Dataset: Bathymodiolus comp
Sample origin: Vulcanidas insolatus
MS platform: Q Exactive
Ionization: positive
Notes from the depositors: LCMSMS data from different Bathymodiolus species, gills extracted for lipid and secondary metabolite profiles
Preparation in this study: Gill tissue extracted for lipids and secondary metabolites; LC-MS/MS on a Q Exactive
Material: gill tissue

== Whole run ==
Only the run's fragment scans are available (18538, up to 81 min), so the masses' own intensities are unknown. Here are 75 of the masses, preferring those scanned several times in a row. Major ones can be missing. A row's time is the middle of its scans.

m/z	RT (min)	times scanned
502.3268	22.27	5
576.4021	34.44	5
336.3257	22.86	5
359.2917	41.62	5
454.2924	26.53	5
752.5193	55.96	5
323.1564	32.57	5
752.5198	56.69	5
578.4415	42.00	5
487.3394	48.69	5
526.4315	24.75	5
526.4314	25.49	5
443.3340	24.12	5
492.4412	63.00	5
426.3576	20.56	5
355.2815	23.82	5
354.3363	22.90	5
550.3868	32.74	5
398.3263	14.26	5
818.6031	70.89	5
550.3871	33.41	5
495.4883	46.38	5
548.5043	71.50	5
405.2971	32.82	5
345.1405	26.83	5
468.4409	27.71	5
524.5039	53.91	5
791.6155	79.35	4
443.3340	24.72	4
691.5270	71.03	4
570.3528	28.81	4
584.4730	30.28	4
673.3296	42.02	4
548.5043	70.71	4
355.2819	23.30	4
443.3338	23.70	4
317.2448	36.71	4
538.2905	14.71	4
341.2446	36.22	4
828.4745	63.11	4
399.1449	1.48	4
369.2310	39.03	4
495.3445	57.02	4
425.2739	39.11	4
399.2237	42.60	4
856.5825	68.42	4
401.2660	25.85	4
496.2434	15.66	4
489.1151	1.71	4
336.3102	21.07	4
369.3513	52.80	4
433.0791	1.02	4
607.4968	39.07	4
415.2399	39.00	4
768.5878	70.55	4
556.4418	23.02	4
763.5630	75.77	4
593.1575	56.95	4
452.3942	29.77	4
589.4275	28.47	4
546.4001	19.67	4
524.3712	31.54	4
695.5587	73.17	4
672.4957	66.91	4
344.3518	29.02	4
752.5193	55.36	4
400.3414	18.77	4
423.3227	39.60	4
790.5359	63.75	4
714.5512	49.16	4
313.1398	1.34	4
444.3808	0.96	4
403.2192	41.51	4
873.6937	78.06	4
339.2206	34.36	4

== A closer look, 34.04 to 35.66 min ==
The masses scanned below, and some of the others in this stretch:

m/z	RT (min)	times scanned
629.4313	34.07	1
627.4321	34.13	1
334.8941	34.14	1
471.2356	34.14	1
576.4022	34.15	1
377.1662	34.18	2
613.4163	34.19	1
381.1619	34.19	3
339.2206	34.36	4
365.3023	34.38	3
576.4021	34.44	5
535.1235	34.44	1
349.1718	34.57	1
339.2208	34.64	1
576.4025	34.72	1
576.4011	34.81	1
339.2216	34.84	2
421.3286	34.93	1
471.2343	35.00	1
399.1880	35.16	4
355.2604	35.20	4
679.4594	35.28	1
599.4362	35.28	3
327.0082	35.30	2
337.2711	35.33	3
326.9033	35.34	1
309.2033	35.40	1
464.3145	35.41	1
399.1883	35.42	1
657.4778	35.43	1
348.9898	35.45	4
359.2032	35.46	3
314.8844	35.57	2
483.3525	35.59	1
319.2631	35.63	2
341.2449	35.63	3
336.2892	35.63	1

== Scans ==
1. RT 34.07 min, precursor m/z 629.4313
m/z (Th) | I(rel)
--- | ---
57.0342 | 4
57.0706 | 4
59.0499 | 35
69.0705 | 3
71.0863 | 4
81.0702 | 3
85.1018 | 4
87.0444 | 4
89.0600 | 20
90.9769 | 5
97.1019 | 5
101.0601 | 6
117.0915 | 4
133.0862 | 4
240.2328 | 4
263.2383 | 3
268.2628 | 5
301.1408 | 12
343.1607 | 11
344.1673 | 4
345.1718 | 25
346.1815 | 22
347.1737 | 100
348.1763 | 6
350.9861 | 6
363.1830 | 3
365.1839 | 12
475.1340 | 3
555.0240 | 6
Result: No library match. No confident formula. Fragments with one fitting formula: 101.0601 C5H9O2+, 89.0600 C4H9O2+. Often a marker: 89.0600 (polyethylene glycol unit); isomers are possible.

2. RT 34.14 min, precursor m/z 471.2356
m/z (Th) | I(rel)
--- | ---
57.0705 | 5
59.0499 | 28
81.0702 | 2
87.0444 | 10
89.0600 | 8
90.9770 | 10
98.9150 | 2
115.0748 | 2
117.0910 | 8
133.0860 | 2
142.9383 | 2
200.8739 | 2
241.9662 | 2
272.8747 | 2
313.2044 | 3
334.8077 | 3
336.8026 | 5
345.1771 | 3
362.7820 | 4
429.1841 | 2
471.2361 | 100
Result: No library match. No confident formula. Fragments with one fitting formula: 133.0860 C6H13O3+, 117.0910 C6H13O2+, 89.0600 C4H9O2+, 87.0444 C4H7O2+, 81.0702 C6H9+, 57.0705 C4H9+. Often a marker: 89.0600 (polyethylene glycol unit); isomers are possible.

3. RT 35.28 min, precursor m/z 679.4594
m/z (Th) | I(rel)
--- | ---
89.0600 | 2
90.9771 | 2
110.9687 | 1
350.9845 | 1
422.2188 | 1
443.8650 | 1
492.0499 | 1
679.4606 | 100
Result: Composition C33H68NaO12+; not identified further. Another ion of the same compound would help confirm this.

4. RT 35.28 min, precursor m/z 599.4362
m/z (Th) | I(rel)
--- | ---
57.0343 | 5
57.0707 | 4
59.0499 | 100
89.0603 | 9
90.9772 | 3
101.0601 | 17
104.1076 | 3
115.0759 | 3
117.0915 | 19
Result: Tentatively CC(O)COC(C)COC(C)COC(C)COC(C)COCC(C)OCC(C)OCC(C)OCC(C)OCC(C)O or a related isomer (C30H62O11, [M+H]+). Estimated probability 0.52. Likely class: Organooxygen compounds.
Peak assignments:
  m/z 57.0343 C3H5O+
  m/z 59.0499 C3H7O+
  m/z 89.0603 C4H9O2+
  m/z 101.0601 C5H9O2+
  m/z 117.0915 C6H13O2+

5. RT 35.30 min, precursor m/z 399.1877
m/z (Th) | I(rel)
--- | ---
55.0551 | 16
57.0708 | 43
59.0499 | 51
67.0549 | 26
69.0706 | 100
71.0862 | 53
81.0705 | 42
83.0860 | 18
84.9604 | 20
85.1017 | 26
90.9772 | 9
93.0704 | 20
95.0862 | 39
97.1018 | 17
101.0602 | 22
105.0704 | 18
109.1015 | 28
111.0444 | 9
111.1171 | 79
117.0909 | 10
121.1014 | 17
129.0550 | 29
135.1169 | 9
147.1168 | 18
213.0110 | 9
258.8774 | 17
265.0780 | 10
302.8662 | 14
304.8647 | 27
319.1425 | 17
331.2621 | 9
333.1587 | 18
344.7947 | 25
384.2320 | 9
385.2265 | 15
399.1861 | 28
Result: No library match. No confident formula. Fragments with one fitting formula: 147.1168 C11H15+, 135.1169 C10H15+, 129.0550 C6H9O3+, 121.1014 C9H13+, 117.0909 C6H13O2+, 111.1171 C8H15+, 111.0444 C6H7O2+, 109.1015 C8H13+, 105.0704 C8H9+, 101.0602 C5H9O2+, 97.1018 C7H13+, 95.0862 C7H11+, 93.0704 C7H9+, 85.1017 C6H13+, 83.0860 C6H11+, 81.0705 C6H9+, 71.0862 C5H11+, 69.0706 C5H9+, 67.0549 C5H7+.

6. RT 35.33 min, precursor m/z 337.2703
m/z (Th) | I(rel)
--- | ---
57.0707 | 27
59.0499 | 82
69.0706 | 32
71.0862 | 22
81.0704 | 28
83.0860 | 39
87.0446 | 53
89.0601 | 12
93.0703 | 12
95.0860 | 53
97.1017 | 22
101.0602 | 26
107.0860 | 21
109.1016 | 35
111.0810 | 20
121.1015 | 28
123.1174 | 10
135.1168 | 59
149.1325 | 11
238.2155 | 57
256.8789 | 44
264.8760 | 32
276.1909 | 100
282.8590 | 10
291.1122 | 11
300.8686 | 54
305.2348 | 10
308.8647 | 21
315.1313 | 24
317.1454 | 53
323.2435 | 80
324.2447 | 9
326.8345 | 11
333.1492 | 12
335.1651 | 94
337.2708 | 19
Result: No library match. No confident formula. Fragments with one fitting formula: 135.1168 C10H15+, 123.1174 C9H15+, 121.1015 C9H13+, 111.0810 C7H11O+, 109.1016 C8H13+, 107.0860 C8H11+, 101.0602 C5H9O2+, 97.1017 C7H13+, 95.0860 C7H11+, 93.0703 C7H9+, 89.0601 C4H9O2+, 87.0446 C4H7O2+, 83.0860 C6H11+, 81.0704 C6H9+, 71.0862 C5H11+, 69.0706 C5H9+.

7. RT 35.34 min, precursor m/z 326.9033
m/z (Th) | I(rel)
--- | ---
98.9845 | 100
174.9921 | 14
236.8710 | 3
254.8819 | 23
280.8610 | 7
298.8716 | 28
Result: Likely inorganic or metal-containing ion. Estimated probability 0.80.

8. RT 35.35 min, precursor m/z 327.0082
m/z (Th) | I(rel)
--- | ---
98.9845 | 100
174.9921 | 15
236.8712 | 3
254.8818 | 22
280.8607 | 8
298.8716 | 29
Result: Ion formula probably C9H19Cl3O4P+. Estimated probability 0.66. Likely class: Organic phosphoric acids and derivatives.
Possible structures for C9H18Cl3O4P [M+H]+ (probability):
  Tris(1-chloro-2-propyl)phosphate, CC(CCl)OP(=O)(OC(C)CCl)OC(C)CCl 22%
  other 78%

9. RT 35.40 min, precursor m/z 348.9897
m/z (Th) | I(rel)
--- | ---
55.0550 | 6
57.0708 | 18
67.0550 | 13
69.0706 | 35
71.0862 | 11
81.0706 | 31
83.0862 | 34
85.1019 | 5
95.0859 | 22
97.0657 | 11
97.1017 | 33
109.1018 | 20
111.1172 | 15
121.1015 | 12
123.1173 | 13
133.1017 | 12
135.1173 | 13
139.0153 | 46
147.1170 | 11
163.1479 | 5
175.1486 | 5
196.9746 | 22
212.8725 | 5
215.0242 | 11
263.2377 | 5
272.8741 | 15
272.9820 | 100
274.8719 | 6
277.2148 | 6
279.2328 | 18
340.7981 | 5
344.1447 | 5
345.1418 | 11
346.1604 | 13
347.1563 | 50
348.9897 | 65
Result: Likely formula C9H18Cl3O4P ([M+Na]+, ion C9H18Cl3NaO4P+). Estimated probability 0.78.
Peak assignments:
  m/z 55.0550 C4H7+
  m/z 57.0708 C4H9+
  m/z 67.0550 C5H7+
  m/z 69.0706 C5H9+
  m/z 71.0862 C5H11+
  m/z 81.0706 C6H9+
  m/z 83.0862 C6H11+
  m/z 85.1019 C6H13+
  m/z 95.0859 C7H11+
  m/z 97.0657 C6H9O+
  m/z 97.1017 C7H13+
  m/z 109.1018 C8H13+
  m/z 111.1172 C8H15+
  m/z 121.1015 C9H13+
  m/z 123.1173 C9H15+
  m/z 272.9820 C6H13Cl2NaO4P+ (loss of C3H5Cl)
  m/z 348.9897 C9H18Cl3NaO4P+ (precursor)
Possible structures for C9H18Cl3O4P [M+Na]+ (probability):
  Tris(1-chloro-2-propyl)phosphate, CC(CCl)OP(=O)(OC(C)CCl)OC(C)CCl 10%
  Tris(3-chloropropyl) phosphate, O=P(OCCCCl)(OCCCCl)OCCCCl 3%
  other 87%

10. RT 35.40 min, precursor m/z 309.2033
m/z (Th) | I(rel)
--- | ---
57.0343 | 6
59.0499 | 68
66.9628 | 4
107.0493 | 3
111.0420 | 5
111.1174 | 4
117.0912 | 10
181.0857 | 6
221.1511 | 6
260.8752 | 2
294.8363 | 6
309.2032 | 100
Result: Tentatively 2,2,4-Trimethyl-1,3-pentadienol diisobutyrate, CC(C)C(=O)OCC(C)(C)C(OC(=O)C(C)C)C(C)C (C16H30O4, [M+Na]+). Estimated probability 0.52.
Peak assignments:
  m/z 57.0343 C3H5O+
  m/z 59.0499 C3H7O+
  m/z 107.0493 C7H7O+
  m/z 111.0420 C4H8NaO2+ (loss of C12H22O2)
  m/z 111.1174 C8H15+ (loss of C8H15NaO4)
  m/z 117.0912 C6H13O2+ (loss of C10H17NaO2)
  m/z 221.1511 C12H22NaO2+ (loss of C4H8O2)
  m/z 309.2032 C16H30NaO4+ (precursor)
Possible structures for C16H30O4 [M+Na]+ (probability):
  2,2,4-Trimethyl-1,3-pentadienol diisobutyrate, CC(C)C(=O)OCC(C)(C)C(OC(=O)C(C)C)C(C)C 52%
  other 48%

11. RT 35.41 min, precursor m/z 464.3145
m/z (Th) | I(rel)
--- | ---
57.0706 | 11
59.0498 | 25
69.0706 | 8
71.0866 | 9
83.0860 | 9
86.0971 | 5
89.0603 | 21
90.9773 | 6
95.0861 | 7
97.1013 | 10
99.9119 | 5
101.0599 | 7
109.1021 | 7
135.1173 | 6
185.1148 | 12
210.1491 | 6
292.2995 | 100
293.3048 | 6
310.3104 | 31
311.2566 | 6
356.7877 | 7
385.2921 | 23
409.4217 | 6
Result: Ion formula probably C23H47NO6P+.

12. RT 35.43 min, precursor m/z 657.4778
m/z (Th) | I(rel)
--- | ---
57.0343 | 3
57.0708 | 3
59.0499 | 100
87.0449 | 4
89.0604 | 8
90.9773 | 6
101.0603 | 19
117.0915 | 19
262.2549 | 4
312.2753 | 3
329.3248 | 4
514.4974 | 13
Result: [M+H]+ of C33H68O12, probably PPG (11), CC(O)COC(C)COC(C)COC(C)COC(C)COC(C)COC(C)COC(C)COC(C)COC(C)COC(C)CO. Estimated probability 0.87. Likely class: Organooxygen compounds.
Peak assignments:
  m/z 59.0499 C3H7O+
  m/z 89.0604 C4H9O2+ from *COC(C)CO
  m/z 101.0603 C5H9O2+
  m/z 117.0915 C6H13O2+
Possible structures for C33H68O12 [M+H]+ (probability):
  PPG (11), CC(O)COC(C)COC(C)COC(C)COC(C)COC(C)COC(C)COC(C)COC(C)COC(C)COC(C)CO 87%
  other 13%

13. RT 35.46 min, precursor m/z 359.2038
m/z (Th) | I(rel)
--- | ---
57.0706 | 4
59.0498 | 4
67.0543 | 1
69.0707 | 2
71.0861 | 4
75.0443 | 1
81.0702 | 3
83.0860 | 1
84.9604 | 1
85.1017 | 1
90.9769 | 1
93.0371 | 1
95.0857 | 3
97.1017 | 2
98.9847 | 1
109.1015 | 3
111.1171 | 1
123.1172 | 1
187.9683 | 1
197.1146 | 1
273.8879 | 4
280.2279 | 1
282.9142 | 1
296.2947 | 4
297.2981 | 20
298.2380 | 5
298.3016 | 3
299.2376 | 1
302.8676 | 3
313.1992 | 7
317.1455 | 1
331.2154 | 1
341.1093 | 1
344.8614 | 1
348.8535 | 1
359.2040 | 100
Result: Ion formula probably C16H32NaO7+. This spectrum alone may not be enough to confirm it.

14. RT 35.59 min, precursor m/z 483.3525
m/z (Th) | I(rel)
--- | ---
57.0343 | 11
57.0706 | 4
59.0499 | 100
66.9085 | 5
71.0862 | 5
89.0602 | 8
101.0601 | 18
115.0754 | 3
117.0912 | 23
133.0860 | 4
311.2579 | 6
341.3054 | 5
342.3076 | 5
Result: [M+H]+ of C24H50O9; probably PPG (8), CC(O)COC(C)COC(C)COC(C)COC(C)COC(C)COC(C)COC(C)CO or a near isomer. Estimated probability 0.80. Likely class: Organooxygen compounds.
Peak assignments:
  m/z 57.0343 C3H5O+
  m/z 59.0499 C3H7O+
  m/z 71.0862 C5H11+
  m/z 89.0602 C4H9O2+
  m/z 101.0601 C5H9O2+
  m/z 117.0912 C6H13O2+
  m/z 341.3054 C21H41O3+
Possible structures for C24H50O9 [M+H]+ (probability):
  PPG (8), CC(O)COC(C)COC(C)COC(C)COC(C)COC(C)COC(C)COC(C)CO 23%
  CC(O)COC(C)COC(C)COC(C)COCC(C)OCC(C)OCC(C)OCC(C)O 13%
  other 64%

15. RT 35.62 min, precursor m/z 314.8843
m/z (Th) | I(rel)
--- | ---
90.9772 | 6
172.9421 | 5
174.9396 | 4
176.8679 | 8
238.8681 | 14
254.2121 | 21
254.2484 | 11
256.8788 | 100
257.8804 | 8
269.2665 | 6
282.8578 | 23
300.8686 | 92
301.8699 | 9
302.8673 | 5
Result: Likely inorganic or metal-containing ion. Estimated probability 0.80.

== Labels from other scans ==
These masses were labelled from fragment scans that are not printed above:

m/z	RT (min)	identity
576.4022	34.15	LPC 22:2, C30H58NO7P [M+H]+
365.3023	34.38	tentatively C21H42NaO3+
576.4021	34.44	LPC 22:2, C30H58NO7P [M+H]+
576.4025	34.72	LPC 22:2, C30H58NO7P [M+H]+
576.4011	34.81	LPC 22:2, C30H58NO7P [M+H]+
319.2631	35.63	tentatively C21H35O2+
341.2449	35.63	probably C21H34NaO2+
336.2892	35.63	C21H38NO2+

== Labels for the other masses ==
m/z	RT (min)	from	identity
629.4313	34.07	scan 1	unlabelled
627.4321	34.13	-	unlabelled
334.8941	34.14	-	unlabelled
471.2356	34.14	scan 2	unlabelled
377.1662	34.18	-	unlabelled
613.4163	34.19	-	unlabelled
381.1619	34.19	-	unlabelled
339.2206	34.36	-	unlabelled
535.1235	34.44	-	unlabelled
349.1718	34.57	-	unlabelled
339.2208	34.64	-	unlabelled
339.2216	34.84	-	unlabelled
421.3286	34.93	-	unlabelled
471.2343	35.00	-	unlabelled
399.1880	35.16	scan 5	unlabelled
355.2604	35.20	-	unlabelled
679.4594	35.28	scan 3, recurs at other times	probably C33H68NaO12+ (perhaps background, or a peak's tail)
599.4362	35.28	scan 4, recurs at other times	tentatively CC(O)COC(C)COC(C)COC(C)COC(C)COCC(C)OCC(C)OCC(C)OCC(C)OCC(C)O or an isomer, C30H62O11 [M+H]+, usually a lab contaminant (perhaps background, or a peak's tail)
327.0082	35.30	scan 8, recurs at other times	tentatively C9H19Cl3O4P+ (perhaps background, or a peak's tail)
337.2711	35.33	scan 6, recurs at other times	unlabelled (perhaps background, or a peak's tail)
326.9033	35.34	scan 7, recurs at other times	probably an inorganic or metal-containing ion (perhaps background, or a peak's tail)
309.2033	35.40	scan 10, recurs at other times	tentatively 2,2,4-Trimethyl-1,3-pentadienol diisobutyrate, C16H30O4 [M+Na]+, usually a lab contaminant (perhaps background, or a peak's tail)
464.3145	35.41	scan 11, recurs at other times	tentatively C23H47NO6P+ (perhaps background, or a peak's tail)
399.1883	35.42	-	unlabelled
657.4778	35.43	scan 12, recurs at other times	likely PPG (11), C33H68O12 [M+H]+, usually a lab contaminant (perhaps background, or a peak's tail)
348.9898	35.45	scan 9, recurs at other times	probably C9H18Cl3O4P [M+Na]+ (perhaps background, or a peak's tail)
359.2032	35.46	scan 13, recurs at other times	tentatively C16H32NaO7+ (perhaps background, or a peak's tail)
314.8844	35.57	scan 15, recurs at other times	probably an inorganic or metal-containing ion (perhaps background, or a peak's tail)
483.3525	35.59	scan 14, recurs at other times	likely PPG (8) or an isomer, C24H50O9 [M+H]+, usually a lab contaminant (perhaps background, or a peak's tail)